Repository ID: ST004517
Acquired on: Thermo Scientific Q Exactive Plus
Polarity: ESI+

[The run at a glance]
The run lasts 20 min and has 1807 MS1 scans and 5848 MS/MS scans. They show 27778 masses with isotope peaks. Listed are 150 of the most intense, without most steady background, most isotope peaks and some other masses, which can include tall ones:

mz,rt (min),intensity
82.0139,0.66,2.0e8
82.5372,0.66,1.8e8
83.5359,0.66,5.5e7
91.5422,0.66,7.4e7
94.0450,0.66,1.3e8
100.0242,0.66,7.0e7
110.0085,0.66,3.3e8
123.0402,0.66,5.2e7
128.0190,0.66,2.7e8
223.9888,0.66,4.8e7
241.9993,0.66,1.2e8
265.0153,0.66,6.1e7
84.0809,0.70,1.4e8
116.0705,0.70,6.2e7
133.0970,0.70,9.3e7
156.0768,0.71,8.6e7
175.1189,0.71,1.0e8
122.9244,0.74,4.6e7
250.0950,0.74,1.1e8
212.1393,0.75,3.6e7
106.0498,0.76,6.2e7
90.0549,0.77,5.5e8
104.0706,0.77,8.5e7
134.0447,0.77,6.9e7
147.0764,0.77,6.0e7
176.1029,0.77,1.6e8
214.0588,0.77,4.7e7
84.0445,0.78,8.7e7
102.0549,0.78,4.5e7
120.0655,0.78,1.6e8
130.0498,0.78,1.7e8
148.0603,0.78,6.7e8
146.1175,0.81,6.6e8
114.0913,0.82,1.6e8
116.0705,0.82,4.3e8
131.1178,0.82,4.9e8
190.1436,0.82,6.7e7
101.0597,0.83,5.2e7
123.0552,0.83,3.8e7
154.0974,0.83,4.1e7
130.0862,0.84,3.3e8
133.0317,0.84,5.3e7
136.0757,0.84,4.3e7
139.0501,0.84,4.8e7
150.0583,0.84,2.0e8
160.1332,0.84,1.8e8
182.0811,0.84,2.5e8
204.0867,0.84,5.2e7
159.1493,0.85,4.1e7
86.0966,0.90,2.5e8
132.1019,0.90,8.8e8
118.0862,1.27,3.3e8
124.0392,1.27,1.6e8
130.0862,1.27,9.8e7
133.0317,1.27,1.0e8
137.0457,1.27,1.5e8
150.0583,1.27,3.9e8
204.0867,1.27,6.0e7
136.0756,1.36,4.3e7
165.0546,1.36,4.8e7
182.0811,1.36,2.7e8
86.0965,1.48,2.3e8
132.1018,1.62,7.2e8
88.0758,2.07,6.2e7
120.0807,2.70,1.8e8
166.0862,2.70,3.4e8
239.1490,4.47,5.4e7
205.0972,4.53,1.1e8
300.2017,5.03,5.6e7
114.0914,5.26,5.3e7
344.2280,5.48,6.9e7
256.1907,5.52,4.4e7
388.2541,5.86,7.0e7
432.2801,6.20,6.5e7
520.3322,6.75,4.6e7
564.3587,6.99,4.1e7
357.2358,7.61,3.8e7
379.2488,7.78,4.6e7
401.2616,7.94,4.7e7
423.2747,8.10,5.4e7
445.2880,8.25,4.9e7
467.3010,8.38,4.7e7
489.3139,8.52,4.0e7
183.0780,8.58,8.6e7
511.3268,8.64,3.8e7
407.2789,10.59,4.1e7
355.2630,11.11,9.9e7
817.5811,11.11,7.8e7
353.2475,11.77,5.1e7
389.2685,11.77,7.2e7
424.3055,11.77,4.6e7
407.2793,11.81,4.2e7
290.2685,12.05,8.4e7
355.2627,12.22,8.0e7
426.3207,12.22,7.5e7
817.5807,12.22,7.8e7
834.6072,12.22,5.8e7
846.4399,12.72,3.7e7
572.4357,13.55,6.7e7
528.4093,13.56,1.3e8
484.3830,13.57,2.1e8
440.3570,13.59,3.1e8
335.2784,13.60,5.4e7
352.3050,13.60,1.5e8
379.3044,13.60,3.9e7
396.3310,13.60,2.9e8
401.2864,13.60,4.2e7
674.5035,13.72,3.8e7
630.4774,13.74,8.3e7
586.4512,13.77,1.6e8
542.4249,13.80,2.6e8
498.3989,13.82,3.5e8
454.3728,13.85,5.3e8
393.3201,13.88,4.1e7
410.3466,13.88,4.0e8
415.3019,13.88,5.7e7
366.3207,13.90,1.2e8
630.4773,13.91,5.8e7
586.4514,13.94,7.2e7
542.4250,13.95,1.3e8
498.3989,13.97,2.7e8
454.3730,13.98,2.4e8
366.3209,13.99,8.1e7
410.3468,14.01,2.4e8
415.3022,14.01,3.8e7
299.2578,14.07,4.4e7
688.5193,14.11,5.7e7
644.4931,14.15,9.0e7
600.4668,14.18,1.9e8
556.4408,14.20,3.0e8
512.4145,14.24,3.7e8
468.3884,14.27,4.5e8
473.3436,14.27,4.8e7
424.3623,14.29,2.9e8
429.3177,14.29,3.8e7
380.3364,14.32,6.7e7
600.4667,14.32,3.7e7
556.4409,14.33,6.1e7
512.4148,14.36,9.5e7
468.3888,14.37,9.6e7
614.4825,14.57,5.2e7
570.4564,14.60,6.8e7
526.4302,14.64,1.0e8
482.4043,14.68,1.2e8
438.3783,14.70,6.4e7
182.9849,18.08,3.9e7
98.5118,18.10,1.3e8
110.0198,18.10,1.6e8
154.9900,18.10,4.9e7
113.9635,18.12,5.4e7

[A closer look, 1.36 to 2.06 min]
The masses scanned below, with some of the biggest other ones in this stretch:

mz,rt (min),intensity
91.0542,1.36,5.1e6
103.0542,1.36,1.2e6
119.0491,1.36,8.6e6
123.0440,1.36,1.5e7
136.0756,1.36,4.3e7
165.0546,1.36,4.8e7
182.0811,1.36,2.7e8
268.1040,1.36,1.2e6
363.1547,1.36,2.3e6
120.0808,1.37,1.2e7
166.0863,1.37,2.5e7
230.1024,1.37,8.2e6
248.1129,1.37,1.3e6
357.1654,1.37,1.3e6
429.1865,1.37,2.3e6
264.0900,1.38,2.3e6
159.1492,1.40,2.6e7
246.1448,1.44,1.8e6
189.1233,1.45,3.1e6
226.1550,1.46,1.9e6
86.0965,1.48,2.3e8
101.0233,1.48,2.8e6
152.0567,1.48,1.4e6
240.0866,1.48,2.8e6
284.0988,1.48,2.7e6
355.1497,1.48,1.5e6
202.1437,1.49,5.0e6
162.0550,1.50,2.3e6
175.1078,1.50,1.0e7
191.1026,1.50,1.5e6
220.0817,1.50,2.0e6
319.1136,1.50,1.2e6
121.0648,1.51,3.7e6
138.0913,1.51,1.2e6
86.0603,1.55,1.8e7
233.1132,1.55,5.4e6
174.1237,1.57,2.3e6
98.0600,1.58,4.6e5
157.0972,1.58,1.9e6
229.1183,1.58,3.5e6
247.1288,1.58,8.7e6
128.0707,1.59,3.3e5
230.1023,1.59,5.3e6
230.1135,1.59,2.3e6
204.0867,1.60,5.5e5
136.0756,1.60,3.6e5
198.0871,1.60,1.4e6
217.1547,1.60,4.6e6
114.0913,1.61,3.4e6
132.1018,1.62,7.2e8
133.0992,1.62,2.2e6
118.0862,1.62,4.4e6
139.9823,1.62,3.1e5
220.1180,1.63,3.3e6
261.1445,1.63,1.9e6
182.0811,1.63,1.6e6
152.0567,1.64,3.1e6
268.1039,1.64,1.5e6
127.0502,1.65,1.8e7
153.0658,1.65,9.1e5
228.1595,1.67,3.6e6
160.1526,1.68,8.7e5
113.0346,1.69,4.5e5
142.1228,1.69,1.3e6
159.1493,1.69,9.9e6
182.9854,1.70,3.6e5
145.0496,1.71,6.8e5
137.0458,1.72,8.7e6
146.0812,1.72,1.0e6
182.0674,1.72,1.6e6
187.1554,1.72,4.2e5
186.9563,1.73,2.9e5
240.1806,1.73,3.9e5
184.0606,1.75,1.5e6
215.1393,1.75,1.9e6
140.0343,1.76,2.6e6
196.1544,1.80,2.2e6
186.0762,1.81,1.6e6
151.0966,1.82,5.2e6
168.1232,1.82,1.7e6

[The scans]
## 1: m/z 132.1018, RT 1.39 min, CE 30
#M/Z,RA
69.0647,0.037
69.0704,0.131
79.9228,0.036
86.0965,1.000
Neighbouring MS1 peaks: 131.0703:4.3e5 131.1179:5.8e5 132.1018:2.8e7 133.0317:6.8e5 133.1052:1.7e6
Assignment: Composition C6H14NO2+; not identified further. Estimated probability 1.00. Likely class: Carboxylic acids and derivatives. Possibly formed in the source.
Assigned peaks:
69.0704 = C5H9+ (CH5NO2 lost)
86.0965 = C5H12N+ (CH2O2 lost)

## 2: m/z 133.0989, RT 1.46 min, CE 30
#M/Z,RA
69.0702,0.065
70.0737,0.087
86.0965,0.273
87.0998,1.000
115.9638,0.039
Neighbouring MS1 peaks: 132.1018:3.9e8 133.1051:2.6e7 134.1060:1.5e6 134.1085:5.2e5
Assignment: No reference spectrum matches. Formula: undetermined. Low-mass fragments fit 86.0965 C5H12N+, 69.0702 C5H9+. Commonly read as 86.0965 (leucine or isoleucine immonium), though other structures fit. The spectrum may be mixed.

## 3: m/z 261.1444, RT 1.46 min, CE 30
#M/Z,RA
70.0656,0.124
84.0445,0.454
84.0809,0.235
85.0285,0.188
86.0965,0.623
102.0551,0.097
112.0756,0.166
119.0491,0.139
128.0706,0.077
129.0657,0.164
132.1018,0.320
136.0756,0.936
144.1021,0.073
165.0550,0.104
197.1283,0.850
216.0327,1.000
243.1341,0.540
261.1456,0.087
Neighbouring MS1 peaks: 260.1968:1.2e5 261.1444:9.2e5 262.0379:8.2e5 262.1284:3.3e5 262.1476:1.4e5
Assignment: C11H21N2O5+; most likely C11H20N2O5 as [M+H]+. No structure assigned. Estimated probability 0.99. Likely class: Carboxylic acids and derivatives.
Assigned peaks:
70.0656 = C4H8N+ (C7H13NO5 lost)
84.0445 = C4H6NO+ (C7H15NO4 lost)
84.0809 = C5H10N+ (C6H11NO5 lost)
85.0285 = C4H5O2+ (C7H16N2O3 lost)
86.0965 = C5H12N+ (C6H9NO5 lost)
102.0551 = C4H8NO2+ (C7H13NO3 lost)
112.0756 = C6H10NO+ (C5H11NO4 lost)
119.0491 = C8H7O+
128.0706 = C6H10NO2+ (C5H11NO3 lost)
129.0657 = C5H9N2O2+ (C6H12O3 lost)
132.1018 = C6H14NO2+ (C5H7NO3 lost)
136.0756 = C8H10NO+
144.1021 = C7H14NO2+ (C4H7NO3 lost)
165.0550 = C9H9O3+
197.1283 = C10H17N2O2+ (CH2O2 + H2O lost)
243.1341 = C11H19N2O4+ (H2O lost)
261.1456 = C11H21N2O5+ precursor
Structure candidates for C11H20N2O5 [M+H]+, most likely first:
glutamylisoleucine, CCC(C)C(NC(=O)C(N)CCC(=O)O)C(=O)O 15%
none of these 85%

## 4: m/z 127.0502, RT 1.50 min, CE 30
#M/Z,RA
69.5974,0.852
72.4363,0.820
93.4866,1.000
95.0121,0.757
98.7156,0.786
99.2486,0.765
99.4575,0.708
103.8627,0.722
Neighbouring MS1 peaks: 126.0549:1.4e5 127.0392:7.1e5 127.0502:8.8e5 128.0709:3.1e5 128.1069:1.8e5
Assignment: Ion formula probably C5H7N2O2+. This scan alone may not settle the call. Some main peaks are unassigned, so the spectrum may be mixed.

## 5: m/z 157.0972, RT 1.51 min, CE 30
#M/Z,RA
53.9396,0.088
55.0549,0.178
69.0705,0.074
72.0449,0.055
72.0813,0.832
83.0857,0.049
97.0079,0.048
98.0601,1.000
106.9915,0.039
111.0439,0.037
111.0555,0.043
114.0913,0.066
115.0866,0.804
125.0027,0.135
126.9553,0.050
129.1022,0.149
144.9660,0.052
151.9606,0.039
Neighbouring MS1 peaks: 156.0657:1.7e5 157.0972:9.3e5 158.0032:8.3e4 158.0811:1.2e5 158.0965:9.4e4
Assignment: C7H13N2O2+; most likely C7H12N2O2 as [M+H]+. No structure assigned. Estimated probability 0.78.
Assigned peaks:
55.0549 = C4H7+ (C3H6N2O2 lost)
69.0705 = C5H9+ (C2H4N2O2 lost)
72.0449 = C3H6NO+ (C4H7NO lost)
72.0813 = C4H10N+ (C3H3NO2 lost)
83.0857 = C6H11+ (CH2N2O2 lost)
98.0601 = C5H8NO+ (C2H5NO lost)
111.0555 = C5H7N2O+ (C2H6O lost)
114.0913 = C6H12NO+ (HNCO lost)
115.0866 = C5H11N2O+ (C2H2O lost)
129.1022 = C6H13N2O+ (CO lost)

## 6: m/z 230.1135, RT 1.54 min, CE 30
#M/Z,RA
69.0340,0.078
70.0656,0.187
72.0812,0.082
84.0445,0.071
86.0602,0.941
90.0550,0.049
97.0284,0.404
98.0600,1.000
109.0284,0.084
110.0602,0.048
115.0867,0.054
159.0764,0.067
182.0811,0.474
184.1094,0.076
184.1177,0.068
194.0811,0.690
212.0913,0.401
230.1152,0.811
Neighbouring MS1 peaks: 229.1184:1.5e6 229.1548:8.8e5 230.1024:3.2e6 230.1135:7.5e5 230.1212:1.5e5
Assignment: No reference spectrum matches. Formula: undetermined. Low-mass fragments fit 159.0764 C6H11N2O3+, 115.0867 C5H11N2O+, 109.0284 C6H5O2+, 98.0600 C5H8NO+, 97.0284 C5H5O2+, 86.0602 C4H8NO+, 84.0445 C4H6NO+, 72.0812 C4H10N+, 70.0656 C4H8N+, 69.0340 C4H5O+. Commonly read as 70.0656 (proline immonium), though other structures fit. The spectrum may be mixed.

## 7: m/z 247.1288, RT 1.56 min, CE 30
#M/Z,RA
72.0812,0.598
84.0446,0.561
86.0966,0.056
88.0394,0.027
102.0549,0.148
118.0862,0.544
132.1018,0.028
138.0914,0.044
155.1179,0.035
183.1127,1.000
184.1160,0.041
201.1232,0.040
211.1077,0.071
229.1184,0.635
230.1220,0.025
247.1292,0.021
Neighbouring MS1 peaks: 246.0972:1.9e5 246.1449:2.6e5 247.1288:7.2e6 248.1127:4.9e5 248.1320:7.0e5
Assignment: Tentatively H-glu-val-oh, CC(C)C(NC(=O)C(N)CCC(=O)O)C(=O)O or a related isomer (C10H18N2O5, [M+H]+). Estimated probability 0.66. Likely class: Carboxylic acids and derivatives.
Assigned peaks:
72.0812 = C4H10N+ (C6H9NO5 lost)
84.0446 = C4H6NO+ (C6H13NO4 lost)
86.0966 = C5H12N+ (C5H7NO5 lost)
102.0549 = C4H8NO2+ (C6H11NO3 lost)
118.0862 = C5H12NO2+ (C5H7NO3 lost)
138.0914 = C8H12NO+ (C2H7NO4 lost)
183.1127 = C9H15N2O2+ (CH2O2 + H2O lost)
201.1232 = C9H17N2O3+ (CH2O2 lost)
211.1077 = C10H15N2O3+ (2 H2O lost)
229.1184 = C10H17N2O4+ (H2O lost)
247.1292 = C10H19N2O5+ precursor

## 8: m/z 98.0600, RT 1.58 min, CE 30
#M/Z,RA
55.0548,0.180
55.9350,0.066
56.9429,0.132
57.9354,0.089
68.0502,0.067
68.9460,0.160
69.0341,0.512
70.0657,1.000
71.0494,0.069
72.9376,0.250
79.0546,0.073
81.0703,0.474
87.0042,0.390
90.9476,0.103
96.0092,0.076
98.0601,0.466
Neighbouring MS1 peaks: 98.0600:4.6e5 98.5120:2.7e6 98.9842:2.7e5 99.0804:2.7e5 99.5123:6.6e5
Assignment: Appears at about the same time as scan 5, whose fragments include this mass, so it may be a piece broken off in the ion source. Going by this scan only: Composition C5H8NO+; not identified further. Possibly formed in the source. Estimated probability 0.94.
Assigned peaks:
55.0548 = C4H7+ (HNCO lost)
68.0502 = C4H6N+ (CH2O lost)
69.0341 = C4H5O+ (CH3N lost)
70.0657 = C4H8N+ (CO lost)
71.0494 = C4H7O+ (HCN lost)
98.0601 = C5H8NO+ precursor

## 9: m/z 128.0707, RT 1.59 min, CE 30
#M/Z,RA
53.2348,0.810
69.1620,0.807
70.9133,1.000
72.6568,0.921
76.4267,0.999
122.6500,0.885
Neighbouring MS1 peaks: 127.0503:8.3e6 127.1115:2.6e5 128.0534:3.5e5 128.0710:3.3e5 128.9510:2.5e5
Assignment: Ion formula probably C6H10NO2+. This scan alone may not settle the call. Some main peaks are unassigned, so the spectrum may be mixed. The spectrum may be mixed.

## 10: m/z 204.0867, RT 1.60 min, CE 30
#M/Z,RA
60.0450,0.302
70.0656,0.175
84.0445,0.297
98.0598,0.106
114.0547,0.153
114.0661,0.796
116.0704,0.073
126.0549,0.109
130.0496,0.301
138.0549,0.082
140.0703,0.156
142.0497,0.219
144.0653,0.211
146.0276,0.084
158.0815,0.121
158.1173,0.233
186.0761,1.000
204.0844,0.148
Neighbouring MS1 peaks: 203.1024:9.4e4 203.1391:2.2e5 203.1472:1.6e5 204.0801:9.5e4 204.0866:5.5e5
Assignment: Composition C8H14NO5+; not identified further. Estimated probability 0.99.
Assigned peaks:
60.0450 = C2H6NO+ (C6H8O4 lost)
70.0656 = C4H8N+ (C4H6O5 lost)
84.0445 = C4H6NO+ (C4H8O4 lost)
98.0598 = C5H8NO+ (C3H6O4 lost)
114.0547 = C5H8NO2+ (C3H6O3 lost)
126.0549 = C6H8NO2+ (C2H6O3 lost)
130.0496 = C5H8NO3+ (C3H6O2 lost)
138.0549 = C7H8NO2+
140.0703 = C7H10NO2+ (CH2O2 + H2O lost)
142.0497 = C6H8NO3+ (C2H6O2 lost)
144.0653 = C6H10NO3+ (C2H4O2 lost)
158.0815 = C7H12NO3+ (CH2O2 lost)
186.0761 = C8H12NO4+ (H2O lost)
204.0844 = C8H14NO5+ precursor

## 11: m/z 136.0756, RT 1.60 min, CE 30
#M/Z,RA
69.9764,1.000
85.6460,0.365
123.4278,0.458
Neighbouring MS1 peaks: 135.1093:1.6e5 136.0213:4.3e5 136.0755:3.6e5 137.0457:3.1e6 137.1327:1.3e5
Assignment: Composition C8H10NO+; not identified further. Possibly formed in the source. Some main peaks are unassigned, so the spectrum may be mixed. The spectrum may be mixed.

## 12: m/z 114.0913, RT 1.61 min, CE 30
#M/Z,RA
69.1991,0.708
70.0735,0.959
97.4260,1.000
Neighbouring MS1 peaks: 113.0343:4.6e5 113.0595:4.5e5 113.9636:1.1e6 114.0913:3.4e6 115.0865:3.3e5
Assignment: Composition C6H12NO+; not identified further. Another ion of the same compound would help confirm this. Some main peaks are unassigned, so the spectrum may be mixed.

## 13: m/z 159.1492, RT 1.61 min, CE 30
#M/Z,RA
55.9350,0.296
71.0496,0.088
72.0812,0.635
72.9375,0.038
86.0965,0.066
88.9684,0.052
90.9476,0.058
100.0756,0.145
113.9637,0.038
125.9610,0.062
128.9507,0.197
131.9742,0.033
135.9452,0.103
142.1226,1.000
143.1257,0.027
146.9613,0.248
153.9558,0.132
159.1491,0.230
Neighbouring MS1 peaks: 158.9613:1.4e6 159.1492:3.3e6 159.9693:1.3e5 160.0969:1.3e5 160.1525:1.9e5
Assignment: C8H19N2O+; most likely C8H18N2O as [M+H]+. No structure assigned. Estimated probability 0.99.
Assigned peaks:
71.0496 = C4H7O+ (C4H12N2 lost)
72.0812 = C4H10N+ (C4H9NO lost)
86.0965 = C5H12N+ (C3H7NO lost)
100.0756 = C5H10NO+ (C3H9N lost)
142.1226 = C8H16NO+ (NH3 lost)
159.1491 = C8H19N2O+ precursor

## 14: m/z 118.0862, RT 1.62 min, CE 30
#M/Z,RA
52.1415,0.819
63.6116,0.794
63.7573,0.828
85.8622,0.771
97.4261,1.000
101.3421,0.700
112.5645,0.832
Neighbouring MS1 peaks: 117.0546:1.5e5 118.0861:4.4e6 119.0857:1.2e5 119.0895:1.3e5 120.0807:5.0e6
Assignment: Ion formula probably C5H12NO2+. This scan alone may not settle the call. Some main peaks are unassigned, so the spectrum may be mixed.

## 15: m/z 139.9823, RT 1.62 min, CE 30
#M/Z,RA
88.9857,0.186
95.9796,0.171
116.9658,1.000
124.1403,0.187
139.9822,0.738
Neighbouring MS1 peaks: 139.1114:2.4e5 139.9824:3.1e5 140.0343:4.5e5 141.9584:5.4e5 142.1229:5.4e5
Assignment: Reads as inorganic or metal-containing ion. Estimated probability 0.65. The spectrum may be mixed.

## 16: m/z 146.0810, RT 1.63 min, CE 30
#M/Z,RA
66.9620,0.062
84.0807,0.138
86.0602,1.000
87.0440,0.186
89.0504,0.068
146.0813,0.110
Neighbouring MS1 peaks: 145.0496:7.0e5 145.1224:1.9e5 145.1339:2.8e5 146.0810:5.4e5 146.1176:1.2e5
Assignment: C6H12NO3+; most likely C6H11NO3 as [M+H]+. No structure assigned. Estimated probability 0.88.
Assigned peaks:
84.0807 = C5H10N+ (CH2O3 lost)
86.0602 = C4H8NO+ (C2H4O2 lost)
87.0440 = C4H7O2+ (C2H5NO lost)
146.0813 = C6H12NO3+ precursor
Structure candidates for C6H11NO3 [M+H]+, most likely first:
4-acetamidobutanoate, CC(=O)NCCCC(=O)O 48%
Methyl aminolevulinate, COC(=O)CCC(=O)CN 3%
none of these 49%

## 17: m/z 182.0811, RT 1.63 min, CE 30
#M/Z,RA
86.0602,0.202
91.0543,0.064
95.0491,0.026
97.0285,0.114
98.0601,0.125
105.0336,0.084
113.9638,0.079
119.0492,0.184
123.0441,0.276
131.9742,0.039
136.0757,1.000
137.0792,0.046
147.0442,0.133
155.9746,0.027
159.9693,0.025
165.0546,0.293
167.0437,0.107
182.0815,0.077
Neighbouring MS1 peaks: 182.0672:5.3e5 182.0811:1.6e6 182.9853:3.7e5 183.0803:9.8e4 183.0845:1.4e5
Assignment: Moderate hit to Tyrosine, NC(Cc1ccc(O)cc1)C(=O)O; C9H11NO3 as [M+H]+. The formula is firmer than the structure. Class: Carboxylic acids and derivatives.
Assigned peaks:
91.0543 = C7H7+ (C2H5NO3 lost)
95.0491 = C6H7O+ (C3H5NO2 lost)
119.0492 = C8H7O+ (CH5NO2 lost)
123.0441 = C7H7O2+ (C2H5NO lost)
136.0757 = C8H10NO+ (CH2O2 lost)
147.0442 = C9H7O2+ (H2O + NH3 lost)
165.0546 = C9H9O3+ (NH3 lost)
182.0815 = C9H12NO3+ precursor

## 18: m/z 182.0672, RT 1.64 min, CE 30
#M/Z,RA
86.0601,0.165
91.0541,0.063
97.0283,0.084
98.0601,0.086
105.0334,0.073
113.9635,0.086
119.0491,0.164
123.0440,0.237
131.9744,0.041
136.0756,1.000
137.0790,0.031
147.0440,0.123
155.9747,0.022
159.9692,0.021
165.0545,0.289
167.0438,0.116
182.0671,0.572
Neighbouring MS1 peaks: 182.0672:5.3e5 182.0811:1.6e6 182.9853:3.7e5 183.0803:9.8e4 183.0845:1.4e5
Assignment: Ion formula probably C6H8N5O2+. This scan alone may not settle the call. The spectrum may be mixed.

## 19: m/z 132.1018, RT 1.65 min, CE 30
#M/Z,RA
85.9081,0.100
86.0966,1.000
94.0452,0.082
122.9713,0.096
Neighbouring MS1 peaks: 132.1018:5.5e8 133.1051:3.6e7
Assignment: C6H14NO2+; most likely C6H13NO2 as [M+H]+. No structure assigned. Estimated probability 0.77. Likely class: Carboxylic acids and derivatives.
Assigned peaks:
86.0966 = C5H12N+ (CH2O2 lost)
Structure candidates for C6H13NO2 [M+H]+, most likely first:
Isoleucine, CCC(C)C(N)C(=O)O 27%
Leucine, CC(C)CC(N)C(=O)O 5%
none of these 68%

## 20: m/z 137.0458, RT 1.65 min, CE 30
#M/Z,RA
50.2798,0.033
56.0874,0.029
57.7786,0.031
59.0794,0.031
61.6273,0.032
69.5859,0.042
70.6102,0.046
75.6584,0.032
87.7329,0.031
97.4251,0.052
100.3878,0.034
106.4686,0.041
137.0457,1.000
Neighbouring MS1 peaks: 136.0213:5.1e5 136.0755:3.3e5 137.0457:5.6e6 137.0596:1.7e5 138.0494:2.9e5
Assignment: Composition C5H5N4O+; not identified further. This scan alone may not settle the call.

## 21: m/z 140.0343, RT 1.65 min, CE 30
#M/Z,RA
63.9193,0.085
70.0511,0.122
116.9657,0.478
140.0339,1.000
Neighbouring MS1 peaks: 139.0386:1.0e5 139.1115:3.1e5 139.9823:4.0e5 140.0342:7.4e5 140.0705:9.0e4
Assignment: Ion formula probably C6H6NO3+.

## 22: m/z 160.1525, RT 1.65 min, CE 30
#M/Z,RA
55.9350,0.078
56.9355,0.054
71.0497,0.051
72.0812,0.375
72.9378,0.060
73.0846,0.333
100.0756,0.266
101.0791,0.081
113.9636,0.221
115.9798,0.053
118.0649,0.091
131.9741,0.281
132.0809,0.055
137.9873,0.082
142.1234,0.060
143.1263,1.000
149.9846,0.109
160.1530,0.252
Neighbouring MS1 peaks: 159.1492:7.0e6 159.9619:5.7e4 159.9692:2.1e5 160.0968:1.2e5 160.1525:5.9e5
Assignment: Composition C8H19N2O+; not identified further. What was isolated is the M+1 isotope of that ion.

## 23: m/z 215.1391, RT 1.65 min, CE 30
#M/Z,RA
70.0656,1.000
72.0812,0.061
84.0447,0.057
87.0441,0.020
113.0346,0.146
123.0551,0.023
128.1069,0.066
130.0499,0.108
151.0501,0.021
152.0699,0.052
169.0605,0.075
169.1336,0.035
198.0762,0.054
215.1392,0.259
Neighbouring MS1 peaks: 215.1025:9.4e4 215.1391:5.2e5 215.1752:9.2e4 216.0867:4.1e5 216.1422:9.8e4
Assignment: Tentatively H-Pro-Val-OH, CC(C)C(NC(=O)C1CCCN1)C(=O)O or a related isomer (C10H18N2O3, [M+H]+). Estimated probability 0.55. Likely class: Carboxylic acids and derivatives.
Assigned peaks:
70.0656 = C4H8N+ (C6H11NO3 lost)
72.0812 = C4H10N+ (C6H9NO3 lost)
84.0447 = C4H6NO+ (C6H13NO2 lost)
113.0346 = C4H5N2O2+ (C6H14O lost)
128.1069 = C7H14NO+ (C3H5NO2 lost)
130.0499 = C5H8NO3+ (C5H11N lost)
152.0699 = C8H10NO2+
215.1392 = C10H19N2O3+ precursor

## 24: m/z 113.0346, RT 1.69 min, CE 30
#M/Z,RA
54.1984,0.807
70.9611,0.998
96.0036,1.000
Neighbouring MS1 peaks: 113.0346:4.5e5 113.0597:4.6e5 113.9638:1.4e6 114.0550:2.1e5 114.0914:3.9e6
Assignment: Ion formula probably C4H5N2O2+. This scan alone may not settle the call. Some main peaks are unassigned, so the spectrum may be mixed. The spectrum may be mixed.

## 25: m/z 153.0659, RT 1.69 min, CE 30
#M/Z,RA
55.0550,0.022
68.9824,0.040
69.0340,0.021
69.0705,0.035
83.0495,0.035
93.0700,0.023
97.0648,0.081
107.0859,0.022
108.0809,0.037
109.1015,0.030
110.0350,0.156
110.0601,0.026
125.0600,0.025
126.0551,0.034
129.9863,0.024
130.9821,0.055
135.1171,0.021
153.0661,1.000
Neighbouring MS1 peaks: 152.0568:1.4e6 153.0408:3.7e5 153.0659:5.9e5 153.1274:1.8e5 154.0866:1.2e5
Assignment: Ion formula probably C7H9N2O2+. The spectrum may be mixed.

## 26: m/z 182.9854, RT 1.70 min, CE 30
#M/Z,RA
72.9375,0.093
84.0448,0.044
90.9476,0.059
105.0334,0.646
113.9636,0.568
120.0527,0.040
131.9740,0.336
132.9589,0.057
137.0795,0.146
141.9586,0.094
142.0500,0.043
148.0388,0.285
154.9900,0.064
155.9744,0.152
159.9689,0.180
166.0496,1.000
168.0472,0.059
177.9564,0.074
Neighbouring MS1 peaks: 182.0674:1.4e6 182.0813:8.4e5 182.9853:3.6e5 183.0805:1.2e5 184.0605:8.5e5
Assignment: Reads as inorganic or metal-containing ion. This scan alone may not settle the call. Estimated probability 0.78. The spectrum may be mixed.

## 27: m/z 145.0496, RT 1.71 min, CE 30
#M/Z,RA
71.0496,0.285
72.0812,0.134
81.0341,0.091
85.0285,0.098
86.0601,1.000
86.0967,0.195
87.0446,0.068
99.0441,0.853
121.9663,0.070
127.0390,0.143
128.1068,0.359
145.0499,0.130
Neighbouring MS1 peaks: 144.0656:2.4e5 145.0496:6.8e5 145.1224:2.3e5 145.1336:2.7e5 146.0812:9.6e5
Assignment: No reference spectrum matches. Formula: undetermined. Neutral losses: H2O to 127.0390, CH2O2 to 99.0441, C2H2O3 to 71.0496. Low-mass fragments fit 127.0390 C6H7O3+, 99.0441 C5H7O2+, 87.0446 C4H7O2+, 85.0285 C4H5O2+, 81.0341 C5H5O+, 71.0496 C4H7O+.

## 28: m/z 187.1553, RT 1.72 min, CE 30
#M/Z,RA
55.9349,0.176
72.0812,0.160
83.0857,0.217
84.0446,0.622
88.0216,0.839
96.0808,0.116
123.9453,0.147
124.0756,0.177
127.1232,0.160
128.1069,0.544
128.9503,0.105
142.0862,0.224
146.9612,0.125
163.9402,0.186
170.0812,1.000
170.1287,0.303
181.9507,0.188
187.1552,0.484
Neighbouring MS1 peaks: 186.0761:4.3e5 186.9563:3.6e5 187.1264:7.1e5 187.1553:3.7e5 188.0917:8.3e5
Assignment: Composition C8H19N4O+; not identified further. The spectrum may be mixed.

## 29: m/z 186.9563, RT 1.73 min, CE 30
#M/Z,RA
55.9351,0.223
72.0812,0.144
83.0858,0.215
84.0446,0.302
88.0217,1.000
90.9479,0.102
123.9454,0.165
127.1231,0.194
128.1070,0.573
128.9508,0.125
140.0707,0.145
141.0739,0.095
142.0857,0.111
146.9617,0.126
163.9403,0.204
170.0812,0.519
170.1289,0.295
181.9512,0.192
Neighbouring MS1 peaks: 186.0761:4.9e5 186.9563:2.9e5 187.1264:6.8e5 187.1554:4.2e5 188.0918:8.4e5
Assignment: Reads as inorganic or metal-containing ion. This scan alone may not settle the call. Estimated probability 0.78. The spectrum may be mixed.

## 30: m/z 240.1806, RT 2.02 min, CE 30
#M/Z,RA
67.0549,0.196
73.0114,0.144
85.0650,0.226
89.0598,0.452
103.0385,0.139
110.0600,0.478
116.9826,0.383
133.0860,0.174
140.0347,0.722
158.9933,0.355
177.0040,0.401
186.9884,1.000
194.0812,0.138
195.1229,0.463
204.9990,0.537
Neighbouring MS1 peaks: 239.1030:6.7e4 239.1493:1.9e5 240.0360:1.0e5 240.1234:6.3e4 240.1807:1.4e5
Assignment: Composition C10H26NO5+; not identified further. This scan alone may not settle the call. The spectrum may be mixed.

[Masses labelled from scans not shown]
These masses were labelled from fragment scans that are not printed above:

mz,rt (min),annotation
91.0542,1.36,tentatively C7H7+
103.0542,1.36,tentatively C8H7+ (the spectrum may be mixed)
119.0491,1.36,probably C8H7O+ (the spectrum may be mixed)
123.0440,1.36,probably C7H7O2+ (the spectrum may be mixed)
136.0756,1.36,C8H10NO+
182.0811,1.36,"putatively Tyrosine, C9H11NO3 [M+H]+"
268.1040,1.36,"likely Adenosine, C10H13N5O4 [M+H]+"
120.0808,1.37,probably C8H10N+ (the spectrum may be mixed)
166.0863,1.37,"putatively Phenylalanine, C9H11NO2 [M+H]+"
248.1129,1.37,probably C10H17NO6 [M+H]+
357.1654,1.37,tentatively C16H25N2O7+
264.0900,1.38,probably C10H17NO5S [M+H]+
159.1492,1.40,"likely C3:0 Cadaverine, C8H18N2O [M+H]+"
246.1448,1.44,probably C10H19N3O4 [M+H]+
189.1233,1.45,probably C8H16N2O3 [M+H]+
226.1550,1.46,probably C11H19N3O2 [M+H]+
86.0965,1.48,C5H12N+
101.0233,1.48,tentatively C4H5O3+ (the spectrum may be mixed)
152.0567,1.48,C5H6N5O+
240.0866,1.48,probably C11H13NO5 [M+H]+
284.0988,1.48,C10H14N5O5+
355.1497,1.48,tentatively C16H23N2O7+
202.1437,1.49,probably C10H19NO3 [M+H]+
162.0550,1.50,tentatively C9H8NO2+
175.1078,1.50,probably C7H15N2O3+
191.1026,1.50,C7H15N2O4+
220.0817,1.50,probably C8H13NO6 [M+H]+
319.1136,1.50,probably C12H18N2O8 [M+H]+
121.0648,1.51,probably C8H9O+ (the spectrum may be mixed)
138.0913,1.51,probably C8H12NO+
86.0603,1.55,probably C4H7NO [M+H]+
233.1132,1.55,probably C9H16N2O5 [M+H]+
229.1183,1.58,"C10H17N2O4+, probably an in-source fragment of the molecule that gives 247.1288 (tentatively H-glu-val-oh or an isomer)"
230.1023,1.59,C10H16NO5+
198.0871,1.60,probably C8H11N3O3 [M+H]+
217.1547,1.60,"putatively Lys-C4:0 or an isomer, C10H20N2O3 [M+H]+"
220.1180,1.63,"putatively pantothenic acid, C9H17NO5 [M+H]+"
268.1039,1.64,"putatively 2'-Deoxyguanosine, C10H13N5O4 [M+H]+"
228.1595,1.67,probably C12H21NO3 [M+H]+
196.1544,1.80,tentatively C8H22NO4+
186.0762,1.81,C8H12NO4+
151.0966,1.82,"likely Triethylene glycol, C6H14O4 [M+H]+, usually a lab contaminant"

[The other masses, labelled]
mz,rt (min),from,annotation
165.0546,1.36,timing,probably [M+H-NH3]+ of the molecule that gives 182.0811 (putatively Tyrosine)
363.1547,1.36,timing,probably [2M+H]+ of the molecule that gives 182.0811 (putatively Tyrosine)
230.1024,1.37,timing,probably [M+H-H2O]+ of the molecule that gives 248.1129 (C10H17NO6)
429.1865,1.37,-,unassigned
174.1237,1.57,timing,probably [M+NH4]+ of the molecule that gives 157.0972 (C7H12N2O2)
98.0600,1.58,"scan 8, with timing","C5H8NO+, probably an in-source fragment of the molecule that gives 157.0972 (C7H12N2O2)"
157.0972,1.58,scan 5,probably C7H12N2O2 [M+H]+
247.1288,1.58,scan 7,"tentatively H-glu-val-oh or an isomer, C10H18N2O5 [M+H]+"
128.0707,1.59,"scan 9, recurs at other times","tentatively C6H10NO2+ (the spectrum may be mixed) (perhaps background, or a peak's tail)"
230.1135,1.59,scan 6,unassigned
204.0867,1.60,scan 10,C8H14NO5+
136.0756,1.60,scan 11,probably C8H10NO+ (the spectrum may be mixed)
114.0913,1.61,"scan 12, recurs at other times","probably C6H12NO+ (the spectrum may be mixed) (perhaps background, or a peak's tail)"
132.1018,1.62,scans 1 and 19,probably C6H13NO2 [M+H]+
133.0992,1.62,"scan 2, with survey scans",probably an isotope peak of 132.1018
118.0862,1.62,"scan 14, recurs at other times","tentatively C5H12NO2+ (the spectrum may be mixed) (perhaps background, or a peak's tail)"
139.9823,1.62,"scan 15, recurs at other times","probably an inorganic or metal-containing ion (perhaps background, or a peak's tail)"
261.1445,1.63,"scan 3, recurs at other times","probably C11H20N2O5 [M+H]+ (perhaps background, or a peak's tail)"
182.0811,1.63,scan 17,"tentatively Tyrosine or an isomer, C9H11NO3 [M+H]+"
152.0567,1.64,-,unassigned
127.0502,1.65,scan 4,tentatively C5H7N2O2+ (the spectrum may be mixed)
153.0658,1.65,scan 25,tentatively C7H9N2O2+ (the spectrum may be mixed)
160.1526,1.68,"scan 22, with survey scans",probably an isotope peak of 159.1493
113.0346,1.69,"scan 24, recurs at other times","tentatively C4H5N2O2+ (the spectrum may be mixed) (perhaps background, or a peak's tail)"
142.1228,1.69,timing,probably [M+H-NH3]+ of the molecule that gives 159.1493 (C8H18N2O)
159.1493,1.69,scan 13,probably C8H18N2O [M+H]+
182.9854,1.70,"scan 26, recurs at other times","probably an inorganic or metal-containing ion (perhaps background, or a peak's tail)"
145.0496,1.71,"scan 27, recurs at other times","unassigned (perhaps background, or a peak's tail)"
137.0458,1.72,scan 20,probably C5H5N4O+
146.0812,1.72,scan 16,probably C6H11NO3 [M+H]+
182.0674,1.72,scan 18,tentatively C6H8N5O2+ (the spectrum may be mixed)
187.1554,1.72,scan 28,probably C8H19N4O+ (the spectrum may be mixed)
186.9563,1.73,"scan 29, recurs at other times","probably an inorganic or metal-containing ion (perhaps background, or a peak's tail)"
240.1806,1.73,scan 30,probably C10H26NO5+ (the spectrum may be mixed)
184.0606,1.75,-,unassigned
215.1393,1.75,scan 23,"tentatively H-Pro-Val-OH or an isomer, C10H18N2O3 [M+H]+"
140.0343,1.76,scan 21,tentatively C6H6NO3+
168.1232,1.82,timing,"probably [M+NH4]+ of the molecule that gives 151.0966 (likely Triethylene glycol), usually a lab contaminant"

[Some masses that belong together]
- At 1.36 min, 3 masses probably come from one molecule, putatively Tyrosine (C9H11NO3): 182.0811 [M+H]+, 363.1547 [2M+H]+ and 165.0546 [M+H-NH3]+.
- At 1.37 min, 2 masses probably come from one molecule, C10H17NO6: 248.1129 [M+H]+ and 230.1024 [M+H-H2O]+.
- At 1.58 min, 2 masses probably come from one molecule, tentatively H-glu-val-oh or an isomer (C10H18N2O5): 247.1288 [M+H]+ and 229.1183 fragment.
- At 1.58 min, 3 masses probably come from one molecule, C7H12N2O2: 157.0972 [M+H]+, 174.1237 [M+NH4]+ and 98.0600 fragment.
- At 1.69 min, 2 masses probably come from one molecule, C8H18N2O: 159.1493 [M+H]+ and 142.1228 [M+H-NH3]+.
- At 1.82 min, 2 masses probably come from one molecule, likely Triethylene glycol (C6H14O4), usually a lab contaminant: 151.0966 [M+H]+ and 168.1232 [M+NH4]+.